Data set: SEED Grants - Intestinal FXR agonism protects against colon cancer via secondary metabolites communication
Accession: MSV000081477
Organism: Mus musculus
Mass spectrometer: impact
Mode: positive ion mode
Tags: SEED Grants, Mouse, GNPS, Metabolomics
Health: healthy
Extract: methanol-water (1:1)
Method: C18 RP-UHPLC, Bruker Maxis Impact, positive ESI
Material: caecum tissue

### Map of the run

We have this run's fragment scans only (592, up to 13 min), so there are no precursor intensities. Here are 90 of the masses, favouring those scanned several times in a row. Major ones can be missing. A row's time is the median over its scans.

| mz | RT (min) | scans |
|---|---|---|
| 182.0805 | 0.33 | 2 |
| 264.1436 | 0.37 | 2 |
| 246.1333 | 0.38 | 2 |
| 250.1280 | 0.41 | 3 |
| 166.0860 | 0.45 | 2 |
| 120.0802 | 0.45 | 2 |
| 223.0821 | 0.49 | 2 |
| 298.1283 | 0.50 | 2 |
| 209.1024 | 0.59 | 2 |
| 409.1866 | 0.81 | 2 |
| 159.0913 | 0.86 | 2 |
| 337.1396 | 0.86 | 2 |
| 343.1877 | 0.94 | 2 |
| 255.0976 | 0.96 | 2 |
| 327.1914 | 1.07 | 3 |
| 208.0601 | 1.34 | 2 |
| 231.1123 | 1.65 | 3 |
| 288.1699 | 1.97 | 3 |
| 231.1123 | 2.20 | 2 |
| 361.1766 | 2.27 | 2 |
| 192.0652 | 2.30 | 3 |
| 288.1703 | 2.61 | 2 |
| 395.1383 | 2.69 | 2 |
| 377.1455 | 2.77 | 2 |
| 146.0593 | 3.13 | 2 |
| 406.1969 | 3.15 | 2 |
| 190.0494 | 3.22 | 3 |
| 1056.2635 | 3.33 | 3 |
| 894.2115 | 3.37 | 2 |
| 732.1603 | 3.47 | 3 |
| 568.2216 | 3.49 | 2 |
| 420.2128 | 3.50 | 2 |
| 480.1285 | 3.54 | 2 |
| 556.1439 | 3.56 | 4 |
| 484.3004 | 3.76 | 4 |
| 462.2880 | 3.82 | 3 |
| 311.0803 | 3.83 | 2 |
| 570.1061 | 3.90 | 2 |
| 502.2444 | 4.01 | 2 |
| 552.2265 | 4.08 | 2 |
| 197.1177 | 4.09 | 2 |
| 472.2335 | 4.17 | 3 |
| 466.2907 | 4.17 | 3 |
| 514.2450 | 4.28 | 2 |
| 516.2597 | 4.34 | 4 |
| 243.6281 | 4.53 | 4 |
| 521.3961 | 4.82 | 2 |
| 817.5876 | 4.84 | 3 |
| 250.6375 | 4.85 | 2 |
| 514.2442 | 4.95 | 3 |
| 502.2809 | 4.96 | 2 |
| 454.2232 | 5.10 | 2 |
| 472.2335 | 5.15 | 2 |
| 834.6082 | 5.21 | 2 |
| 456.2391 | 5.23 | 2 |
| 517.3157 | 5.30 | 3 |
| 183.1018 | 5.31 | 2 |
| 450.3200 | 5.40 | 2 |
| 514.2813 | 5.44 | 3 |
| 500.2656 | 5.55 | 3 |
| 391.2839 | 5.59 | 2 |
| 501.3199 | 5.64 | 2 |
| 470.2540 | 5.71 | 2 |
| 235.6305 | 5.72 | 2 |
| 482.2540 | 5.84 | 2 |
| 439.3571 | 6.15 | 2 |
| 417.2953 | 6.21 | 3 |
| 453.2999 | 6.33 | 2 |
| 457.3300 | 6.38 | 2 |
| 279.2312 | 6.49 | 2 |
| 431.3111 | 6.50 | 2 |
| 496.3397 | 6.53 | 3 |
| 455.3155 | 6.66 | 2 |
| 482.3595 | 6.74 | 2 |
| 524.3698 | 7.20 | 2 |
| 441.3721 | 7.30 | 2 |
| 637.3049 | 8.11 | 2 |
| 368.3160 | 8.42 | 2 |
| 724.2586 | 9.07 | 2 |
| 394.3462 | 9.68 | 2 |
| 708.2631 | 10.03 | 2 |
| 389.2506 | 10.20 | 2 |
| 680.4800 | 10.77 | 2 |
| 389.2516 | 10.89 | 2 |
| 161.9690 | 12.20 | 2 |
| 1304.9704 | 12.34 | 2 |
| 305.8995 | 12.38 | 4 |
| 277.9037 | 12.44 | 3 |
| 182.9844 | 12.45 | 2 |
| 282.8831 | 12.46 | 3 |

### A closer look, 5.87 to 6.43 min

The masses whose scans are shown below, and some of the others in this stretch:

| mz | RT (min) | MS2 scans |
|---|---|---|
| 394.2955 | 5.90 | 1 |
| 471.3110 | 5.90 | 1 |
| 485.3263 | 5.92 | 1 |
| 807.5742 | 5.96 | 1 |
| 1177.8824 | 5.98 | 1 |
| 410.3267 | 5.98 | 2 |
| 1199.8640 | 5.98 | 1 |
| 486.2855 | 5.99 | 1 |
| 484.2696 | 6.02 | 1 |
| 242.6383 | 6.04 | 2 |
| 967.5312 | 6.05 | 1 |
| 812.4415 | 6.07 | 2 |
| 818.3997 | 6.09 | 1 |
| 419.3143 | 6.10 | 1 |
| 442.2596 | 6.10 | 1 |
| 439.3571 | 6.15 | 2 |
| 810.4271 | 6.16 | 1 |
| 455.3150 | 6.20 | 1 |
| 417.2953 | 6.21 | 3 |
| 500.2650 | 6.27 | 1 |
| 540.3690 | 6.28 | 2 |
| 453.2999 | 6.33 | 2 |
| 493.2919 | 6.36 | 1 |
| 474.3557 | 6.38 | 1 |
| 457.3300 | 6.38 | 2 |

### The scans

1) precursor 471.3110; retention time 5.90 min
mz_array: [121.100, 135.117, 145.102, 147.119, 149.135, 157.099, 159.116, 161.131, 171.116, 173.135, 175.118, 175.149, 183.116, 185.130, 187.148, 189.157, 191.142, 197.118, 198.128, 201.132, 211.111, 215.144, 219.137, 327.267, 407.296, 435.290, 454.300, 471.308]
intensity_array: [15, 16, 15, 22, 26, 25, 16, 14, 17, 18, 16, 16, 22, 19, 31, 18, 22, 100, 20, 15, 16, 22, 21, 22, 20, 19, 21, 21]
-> Ion formula probably C29H43O5+. A better scan would help confirm this.

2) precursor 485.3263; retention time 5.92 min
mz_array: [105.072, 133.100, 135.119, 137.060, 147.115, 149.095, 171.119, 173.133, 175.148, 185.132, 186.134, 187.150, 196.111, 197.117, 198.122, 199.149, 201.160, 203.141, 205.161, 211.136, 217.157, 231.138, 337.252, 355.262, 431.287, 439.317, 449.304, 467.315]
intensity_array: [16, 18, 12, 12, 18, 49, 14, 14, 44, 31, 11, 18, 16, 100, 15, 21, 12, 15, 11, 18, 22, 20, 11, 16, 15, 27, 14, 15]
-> The ion is C30H45O5+.
Annotated peaks: m/z 133.100 C10H13+; m/z 137.060 C8H9O2+; m/z 149.095 C10H13O+; m/z 185.132 C14H17+; m/z 197.117 C11H17O3+; m/z 217.157 C15H21O+; m/z 231.138 C15H19O2+; m/z 337.252 C24H33O+; m/z 355.262 C24H35O2+; m/z 439.317 C29H43O3+ (CH2O2 lost); m/z 449.304 C30H41O3+ (2 H2O lost); m/z 467.315 C30H43O4+ (H2O lost)

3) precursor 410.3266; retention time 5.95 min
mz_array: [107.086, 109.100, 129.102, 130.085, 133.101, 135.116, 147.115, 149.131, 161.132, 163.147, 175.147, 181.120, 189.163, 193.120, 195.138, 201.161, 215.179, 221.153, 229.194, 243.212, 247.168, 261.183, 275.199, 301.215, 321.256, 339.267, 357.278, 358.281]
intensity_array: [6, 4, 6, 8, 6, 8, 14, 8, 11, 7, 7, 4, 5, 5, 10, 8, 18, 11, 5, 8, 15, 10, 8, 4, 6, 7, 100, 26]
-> The ion is C24H44NO4+. Likely class: Steroids and steroid derivatives.
Annotated peaks: m/z 107.086 C8H11+; m/z 109.100 C8H13+; m/z 133.101 C10H13+; m/z 135.116 C10H15+; m/z 149.131 C11H17+; m/z 161.132 C12H17+; m/z 163.147 C12H19+; m/z 175.147 C13H19+; m/z 189.163 C14H21+; m/z 195.138 C12H19O2+; m/z 215.179 C16H23+; m/z 221.153 C14H21O2+; m/z 321.256 C24H33+; m/z 339.267 C24H35O+; m/z 357.278 C24H37O2+ (2 H2O + NH3 lost)

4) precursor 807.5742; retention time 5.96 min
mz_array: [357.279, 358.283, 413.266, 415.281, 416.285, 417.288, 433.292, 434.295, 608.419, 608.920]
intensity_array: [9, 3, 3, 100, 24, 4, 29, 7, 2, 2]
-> The ion is C48H80NaO8+. Likely class: Steroids and steroid derivatives.
Annotated peaks: m/z 357.279 C24H37O2+

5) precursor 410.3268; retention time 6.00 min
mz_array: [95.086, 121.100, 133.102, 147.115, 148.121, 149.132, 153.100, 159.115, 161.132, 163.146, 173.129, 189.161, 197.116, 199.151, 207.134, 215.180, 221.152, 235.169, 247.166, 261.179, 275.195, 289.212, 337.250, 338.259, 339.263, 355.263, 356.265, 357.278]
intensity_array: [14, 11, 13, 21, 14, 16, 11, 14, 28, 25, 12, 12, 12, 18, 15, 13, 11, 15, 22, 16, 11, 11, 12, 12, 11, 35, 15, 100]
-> The ion is C24H44NO4+. Much of the strong signal is not assigned to this ion.

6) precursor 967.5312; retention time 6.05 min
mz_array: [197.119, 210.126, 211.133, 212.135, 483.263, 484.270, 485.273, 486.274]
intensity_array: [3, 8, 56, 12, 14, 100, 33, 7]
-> A weak lead: LPS 15:0, C21H42NO9P, [2M+H]+. This ion alone may not settle the call.
Annotated peaks: m/z 210.126 C15H16N+

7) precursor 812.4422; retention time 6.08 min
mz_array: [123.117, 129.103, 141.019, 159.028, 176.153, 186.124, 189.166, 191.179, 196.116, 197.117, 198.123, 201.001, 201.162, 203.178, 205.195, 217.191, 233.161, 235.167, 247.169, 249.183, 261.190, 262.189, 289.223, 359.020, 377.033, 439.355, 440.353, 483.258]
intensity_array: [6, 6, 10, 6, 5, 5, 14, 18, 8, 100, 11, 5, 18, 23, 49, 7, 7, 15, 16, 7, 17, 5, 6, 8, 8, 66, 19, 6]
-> C41H66NO15+; most likely C41H62O15 as [M+NH4]+. No structure assigned. Likely class: Prenol lipids.
Annotated peaks: m/z 123.117 C9H15+; m/z 159.028 C6H7O5+; m/z 191.179 C14H23+; m/z 196.116 C7H18NO5+; m/z 197.117 C11H17O3+; m/z 201.162 C15H21+; m/z 203.178 C15H23+; m/z 205.195 C15H25+; m/z 235.167 C15H23O2+; m/z 247.169 C16H23O2+; m/z 249.183 C16H25O2+; m/z 377.033 C13H13O13+; m/z 439.355 C30H47O2+; m/z 440.353 C29H46NO2+; m/z 483.258 C25H39O9+
Structure candidates for C41H62O15 [M+NH4]+, most likely first: Betavulgaroside IV, CC1(C)CCC2(C(=O)O)CCC3(C)C(=CCC4C5(C)CCC(OC6OC(C(=O)O)C(O)C(OC(OCC(=O)O)C(O)C(=O)O)C6O)C(C)(C)C5CCC43C)C2C1 19%; C=C1CCC2(C(=O)OC3OC(CO)C(O)C(O)C3O)CCC3(C)C(=CCC4C5(C)CCC(OC6OC(C(=O)O)C(O)C(O)C6O)C(C)(CO)C5CCC43C)C2C1 10%; none of these 71%

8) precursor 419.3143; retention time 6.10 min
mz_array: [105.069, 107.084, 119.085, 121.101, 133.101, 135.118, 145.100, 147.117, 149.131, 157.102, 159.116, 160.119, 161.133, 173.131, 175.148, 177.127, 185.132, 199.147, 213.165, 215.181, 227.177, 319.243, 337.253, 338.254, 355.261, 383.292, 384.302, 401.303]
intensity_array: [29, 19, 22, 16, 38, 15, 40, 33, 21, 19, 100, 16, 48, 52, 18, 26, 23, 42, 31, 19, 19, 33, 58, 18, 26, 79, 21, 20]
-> The ion is C26H43O4+. Likely class: Steroids and steroid derivatives.
Annotated peaks: m/z 105.069 C8H9+; m/z 107.084 C8H11+; m/z 119.085 C9H11+; m/z 121.101 C9H13+; m/z 133.101 C10H13+; m/z 145.100 C11H13+; m/z 149.131 C11H17+; m/z 159.116 C12H15+; m/z 161.133 C12H17+; m/z 173.131 C13H17+; m/z 177.127 C12H17O+; m/z 185.132 C14H17+; m/z 199.147 C15H19+; m/z 355.261 C24H35O2+; m/z 383.292 C26H39O2+ (2 H2O lost); m/z 384.302 C26H40O2+•; m/z 401.303 C26H41O3+ (H2O lost)
Structure candidates, most likely first: CCOC(=O)CCC(C)C1CCC2C3C(O)C(O)C4CC(O)CCC4(C)C3CCC12C as [M+H-H2O]+ 10%; CCOC(=O)CCC(C)C1CCC2C3CC(=O)C4CC(O)CCC4(C)C3CCC12C as [M+H]+ (in silico) 8%; none of these 82%

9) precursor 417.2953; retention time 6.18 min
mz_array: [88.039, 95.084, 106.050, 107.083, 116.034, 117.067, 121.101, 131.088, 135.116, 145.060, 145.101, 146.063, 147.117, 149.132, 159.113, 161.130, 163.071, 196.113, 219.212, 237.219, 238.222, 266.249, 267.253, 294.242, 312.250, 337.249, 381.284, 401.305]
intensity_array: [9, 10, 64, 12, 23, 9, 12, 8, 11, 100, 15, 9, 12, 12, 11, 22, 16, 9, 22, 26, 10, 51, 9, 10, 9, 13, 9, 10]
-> C21H41N2O6+; most likely C21H40N2O6 as [M+H]+. No structure assigned.
Annotated peaks: m/z 88.039 C3H6NO2+; m/z 106.050 C3H8NO3+; m/z 116.034 C4H6NO3+; m/z 121.101 C9H13+; m/z 135.116 C10H15+; m/z 145.060 C5H9N2O3+; m/z 145.101 C11H13+; m/z 147.117 C11H15+; m/z 149.132 C11H17+; m/z 159.113 C7H15N2O2+; m/z 163.071 C5H11N2O4+; m/z 237.219 C16H29O+; m/z 294.242 C18H32NO2+
Structure candidates for C21H40N2O6 [M+H]+, most likely first: CCCCCCCCCCCCCC(O)CC(=O)NCC(=O)NC(CO)C(=O)O (in silico) 13%; CC(C)CCCCCCCCCCC(O)CC(=O)NCC(=O)NC(CO)C(=O)O (in silico) 7%; none of these 80%

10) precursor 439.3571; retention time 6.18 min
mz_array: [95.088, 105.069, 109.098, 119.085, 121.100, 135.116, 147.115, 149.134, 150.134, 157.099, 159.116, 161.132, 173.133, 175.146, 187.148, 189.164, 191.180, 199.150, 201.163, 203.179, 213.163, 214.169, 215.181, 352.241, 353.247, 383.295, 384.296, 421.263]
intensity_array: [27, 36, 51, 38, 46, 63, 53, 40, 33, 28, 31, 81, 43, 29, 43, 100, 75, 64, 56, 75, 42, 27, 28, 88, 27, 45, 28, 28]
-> The ion is C30H47O2+.

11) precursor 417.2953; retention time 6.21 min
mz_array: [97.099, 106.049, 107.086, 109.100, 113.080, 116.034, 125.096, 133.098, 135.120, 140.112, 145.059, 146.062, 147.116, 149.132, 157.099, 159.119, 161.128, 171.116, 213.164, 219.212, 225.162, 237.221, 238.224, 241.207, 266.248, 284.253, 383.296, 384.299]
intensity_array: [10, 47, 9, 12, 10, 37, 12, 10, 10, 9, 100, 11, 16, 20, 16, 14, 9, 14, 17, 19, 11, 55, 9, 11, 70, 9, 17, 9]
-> Ion formula probably C21H41N2O6+. A better scan would help confirm this.

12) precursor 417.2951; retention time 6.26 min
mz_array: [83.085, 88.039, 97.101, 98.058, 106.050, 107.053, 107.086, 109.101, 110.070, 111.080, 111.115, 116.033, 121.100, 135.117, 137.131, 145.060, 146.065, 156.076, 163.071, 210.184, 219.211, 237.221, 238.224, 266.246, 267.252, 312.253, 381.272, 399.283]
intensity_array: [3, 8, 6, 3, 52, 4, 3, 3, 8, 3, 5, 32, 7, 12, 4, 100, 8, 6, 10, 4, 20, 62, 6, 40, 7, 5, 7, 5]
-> C21H41N2O6+; most likely C21H40N2O6 as [M+H]+. No structure assigned. Likely class: Carboxylic acids and derivatives.
Annotated peaks: m/z 88.039 C3H6NO2+; m/z 97.101 C7H13+; m/z 106.050 C3H8NO3+; m/z 116.033 C4H6NO3+; m/z 121.100 C9H13+; m/z 135.117 C10H15+; m/z 145.060 C5H9N2O3+; m/z 163.071 C5H11N2O4+; m/z 219.211 C16H27+; m/z 237.221 C16H29O+; m/z 266.246 C17H32NO+; m/z 312.253 C18H34NO3+; m/z 381.272 C21H37N2O4+ (2 H2O lost); m/z 399.283 C21H39N2O5+ (H2O lost)
Structure candidates for C21H40N2O6 [M+H]+, most likely first: CCCCCCCCCCCCCC(O)CC(=O)NCC(=O)NC(CO)C(=O)O (in silico) 13%; CC(C)CCCCCCCCCCC(O)CC(=O)NCC(=O)NC(CO)C(=O)O (in silico) 7%; none of these 80%

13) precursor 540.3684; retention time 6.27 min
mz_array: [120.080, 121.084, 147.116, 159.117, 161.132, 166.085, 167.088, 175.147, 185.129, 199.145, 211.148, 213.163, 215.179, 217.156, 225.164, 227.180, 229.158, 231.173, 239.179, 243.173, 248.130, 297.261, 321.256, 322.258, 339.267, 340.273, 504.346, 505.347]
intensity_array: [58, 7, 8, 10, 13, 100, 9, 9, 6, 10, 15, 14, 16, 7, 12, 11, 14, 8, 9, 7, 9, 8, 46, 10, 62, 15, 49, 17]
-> Neutral formula C33H49NO5 ([M+H]+); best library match Phe-DCA, SMILES CC(CCC(=O)NC(Cc1ccccc1)C(=O)O)C1CCC2C3CCC4CC(O)CCC4(C)C3CC(O)C12C. Ambiguous: Phenylalanine conjugated chenodeoxycholic acid (CC(CCC(=O)NC(Cc1ccccc1)C(=O)O)C1CCC2C3C(O)CC4CC(O)CCC4(C)C3CCC12C) fits too.
Annotated peaks: m/z 120.080 C8H10N+; m/z 147.116 C11H15+; m/z 159.117 C12H15+; m/z 161.132 C12H17+; m/z 166.085 C9H12NO2+; m/z 175.147 C13H19+; m/z 211.148 C16H19+; m/z 213.163 C16H21+; m/z 215.179 C16H23+; m/z 225.164 C17H21+; m/z 227.180 C17H23+; m/z 229.158 C16H21O+; m/z 231.173 C16H23O+; m/z 239.179 C18H23+; m/z 243.173 C17H23O+; m/z 321.256 C24H33+; m/z 339.267 C24H35O+; m/z 504.346 C33H46NO3+ (2 H2O lost)

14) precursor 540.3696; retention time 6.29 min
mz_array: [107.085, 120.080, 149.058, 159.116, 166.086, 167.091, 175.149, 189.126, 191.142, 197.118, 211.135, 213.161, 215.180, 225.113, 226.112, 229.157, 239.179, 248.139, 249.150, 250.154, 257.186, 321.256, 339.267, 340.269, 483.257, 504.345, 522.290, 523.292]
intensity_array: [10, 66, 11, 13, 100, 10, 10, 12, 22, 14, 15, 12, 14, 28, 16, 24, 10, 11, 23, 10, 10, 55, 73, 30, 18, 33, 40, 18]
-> Ion formula probably C33H50NO5+. Likely class: Steroids and steroid derivatives.
Annotated peaks: m/z 107.085 C8H11+; m/z 120.080 C8H10N+; m/z 149.058 C9H9O2+; m/z 159.116 C12H15+; m/z 166.086 C9H12NO2+; m/z 189.126 C13H17O+; m/z 191.142 C13H19O+; m/z 211.135 C15H17N+•; m/z 215.180 C16H23+; m/z 225.113 C15H15NO+•; m/z 229.157 C16H21O+; m/z 239.179 C18H23+; m/z 248.139 C15H20O3+•; m/z 249.150 C18H19N+•; m/z 321.256 C24H33+; m/z 339.267 C24H35O+; m/z 504.345 C33H46NO3+ (2 H2O lost)
Structure candidates for C33H49NO5 [M+H]+, most likely first: Phenylalanine conjugated chenodeoxycholic acid, CC(CCC(=O)NC(Cc1ccccc1)C(=O)O)C1CCC2C3C(O)CC4CC(O)CCC4(C)C3CCC12C 15%; none of these 85%

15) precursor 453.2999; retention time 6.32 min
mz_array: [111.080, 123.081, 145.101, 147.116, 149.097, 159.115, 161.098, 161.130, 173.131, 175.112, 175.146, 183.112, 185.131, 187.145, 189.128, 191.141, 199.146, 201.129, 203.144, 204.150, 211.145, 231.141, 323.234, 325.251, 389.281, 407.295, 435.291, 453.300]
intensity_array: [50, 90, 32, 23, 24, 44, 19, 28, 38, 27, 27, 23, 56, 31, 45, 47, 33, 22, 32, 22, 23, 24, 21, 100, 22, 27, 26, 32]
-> C29H41O4+; most likely C29H40O4 as [M+H]+. No structure assigned.
Annotated peaks: m/z 111.080 C7H11O+; m/z 123.081 C8H11O+; m/z 145.101 C11H13+; m/z 147.116 C11H15+; m/z 159.115 C12H15+; m/z 173.131 C13H17+; m/z 175.112 C12H15O+; m/z 185.131 C14H17+; m/z 191.141 C13H19O+; m/z 199.146 C15H19+; m/z 204.150 C14H20O+•; m/z 323.234 C23H31O+; m/z 325.251 C23H33O+; m/z 389.281 C28H37O+ (CH2O2 + H2O lost); m/z 407.295 C28H39O2+ (CH2O2 lost); m/z 453.300 C29H41O4+ precursor

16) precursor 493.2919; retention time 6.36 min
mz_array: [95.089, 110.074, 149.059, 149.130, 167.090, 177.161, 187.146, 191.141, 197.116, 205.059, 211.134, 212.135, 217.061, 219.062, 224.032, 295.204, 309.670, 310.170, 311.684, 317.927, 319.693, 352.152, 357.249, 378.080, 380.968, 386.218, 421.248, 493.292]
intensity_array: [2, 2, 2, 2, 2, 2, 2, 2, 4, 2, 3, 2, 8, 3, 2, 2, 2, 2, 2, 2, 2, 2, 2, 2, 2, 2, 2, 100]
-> Ion formula probably C29H42NaO5+. This ion alone may not settle the call.

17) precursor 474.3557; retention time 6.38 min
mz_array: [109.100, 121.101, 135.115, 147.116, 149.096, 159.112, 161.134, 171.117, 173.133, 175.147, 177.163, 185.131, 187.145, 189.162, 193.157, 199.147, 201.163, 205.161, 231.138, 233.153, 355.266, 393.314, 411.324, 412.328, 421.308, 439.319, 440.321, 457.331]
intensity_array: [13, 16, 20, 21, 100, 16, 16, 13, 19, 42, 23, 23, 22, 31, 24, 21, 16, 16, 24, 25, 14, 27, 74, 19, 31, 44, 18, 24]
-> C29H48NO4+; most likely C29H44O4 as [M+NH4]+. No structure assigned.
Annotated peaks: m/z 109.100 C8H13+; m/z 121.101 C9H13+; m/z 147.116 C11H15+; m/z 149.096 C10H13O+; m/z 171.117 C13H15+; m/z 173.133 C13H17+; m/z 175.147 C13H19+; m/z 177.163 C13H21+; m/z 185.131 C14H17+; m/z 193.157 C13H21O+; m/z 199.147 C15H19+; m/z 201.163 C15H21+; m/z 233.153 C15H21O2+; m/z 393.314 C28H41O+; m/z 411.324 C28H43O2+ (CH5NO2 lost); m/z 421.308 C29H41O2+ (2 H2O + NH3 lost); m/z 439.319 C29H43O3+ (H2O + NH3 lost); m/z 457.331 C29H45O4+ (NH3 lost)
Structure candidates for C29H44O4 [M+NH4]+, most likely first: CC(C)=CCCC1=C2C(CC3(C)C2CC(O)C2C4(C)CCC(O)C(C)C4CCC23C)OC1=O 6%; 30-Norhederagenin, C=C1CCC2(C(=O)O)CCC3(C)C(=CCC4C5(C)CCC(O)C(C)(CO)C5CCC43C)C2C1 3%; CC1CCCC2(C(=O)O)CCC3(C)C(=CCC4C5(C)CC(=O)C(O)C(C)(C)C5CCC43C)C12 3%; none of these 88%

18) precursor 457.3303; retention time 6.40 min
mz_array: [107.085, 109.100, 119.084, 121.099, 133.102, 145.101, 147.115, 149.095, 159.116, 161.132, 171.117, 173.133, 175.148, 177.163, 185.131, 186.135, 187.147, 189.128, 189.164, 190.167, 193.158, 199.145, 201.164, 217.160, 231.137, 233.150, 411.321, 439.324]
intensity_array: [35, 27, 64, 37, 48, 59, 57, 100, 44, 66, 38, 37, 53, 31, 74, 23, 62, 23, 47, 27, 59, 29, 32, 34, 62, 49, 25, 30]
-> Comes out with scan 17, and together they fit one molecule, C29H44O4, as [M+NH4]+ there and [M+H]+ here. That would make the ion C29H45O4+.
Annotated peaks: m/z 107.085 C8H11+; m/z 109.100 C8H13+; m/z 119.084 C9H11+; m/z 145.101 C11H13+; m/z 149.095 C10H13O+; m/z 159.116 C12H15+; m/z 161.132 C12H17+; m/z 173.133 C13H17+; m/z 175.148 C13H19+; m/z 177.163 C13H21+; m/z 185.131 C14H17+; m/z 187.147 C14H19+; m/z 193.158 C13H21O+; m/z 201.164 C15H21+; m/z 231.137 C15H19O2+
Structure candidates for C29H44O4 [M+H]+, most likely first: 30-Norhederagenin, C=C1CCC2(C(=O)O)CCC3(C)C(=CCC4C5(C)CCC(O)C(C)(CO)C5CCC43C)C2C1 11%; CC(C)=CCCC1=C2C(CC3(C)C2CC(O)C2C4(C)CCC(O)C(C)C4CCC23C)OC1=O 4%; none of these 85%

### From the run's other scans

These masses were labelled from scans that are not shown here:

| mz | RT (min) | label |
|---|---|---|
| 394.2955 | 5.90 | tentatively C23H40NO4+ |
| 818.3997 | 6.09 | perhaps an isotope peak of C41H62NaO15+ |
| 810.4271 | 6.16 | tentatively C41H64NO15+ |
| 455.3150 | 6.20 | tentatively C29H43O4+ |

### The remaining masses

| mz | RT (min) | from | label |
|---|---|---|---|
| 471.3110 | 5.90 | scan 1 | tentatively C29H43O5+ |
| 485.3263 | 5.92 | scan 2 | C30H45O5+ |
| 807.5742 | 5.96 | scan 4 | C48H80NaO8+ |
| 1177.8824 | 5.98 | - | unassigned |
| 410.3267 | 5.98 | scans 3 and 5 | C24H44NO4+ |
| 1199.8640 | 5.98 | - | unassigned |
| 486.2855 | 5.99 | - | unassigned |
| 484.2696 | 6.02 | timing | probably [M+H]+ of the molecule that gives 967.5312 (tentatively LPS 15:0) |
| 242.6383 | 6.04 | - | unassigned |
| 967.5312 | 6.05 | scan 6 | tentatively LPS 15:0, C21H42NO9P [2M+H]+ |
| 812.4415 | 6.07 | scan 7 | probably C41H62O15 [M+NH4]+ |
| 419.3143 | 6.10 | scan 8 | C26H43O4+ |
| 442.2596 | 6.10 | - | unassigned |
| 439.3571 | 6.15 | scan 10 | probably C30H47O2+ |
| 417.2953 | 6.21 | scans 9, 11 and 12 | probably C21H40N2O6 [M+H]+ |
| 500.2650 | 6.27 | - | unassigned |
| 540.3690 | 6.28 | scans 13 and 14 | putatively Phe-DCA or an isomer, C33H49NO5 [M+H]+ |
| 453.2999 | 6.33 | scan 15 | probably C29H40O4 [M+H]+ |
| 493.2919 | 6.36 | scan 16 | tentatively C29H42NaO5+ |
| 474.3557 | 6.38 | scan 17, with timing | probably [M+NH4]+ of the molecule that gives 457.3300 (C29H44O4) |
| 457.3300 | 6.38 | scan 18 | probably C29H44O4 [M+H]+ |

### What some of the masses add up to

- At 6.05 min, 2 masses probably come from one molecule, tentatively LPS 15:0 (C21H42NO9P): 967.5312 [2M+H]+ and 484.2696 [M+H]+.
- At 6.38 min, 2 masses probably come from one molecule, C29H44O4: 457.3300 [M+H]+ and 474.3557 [M+NH4]+.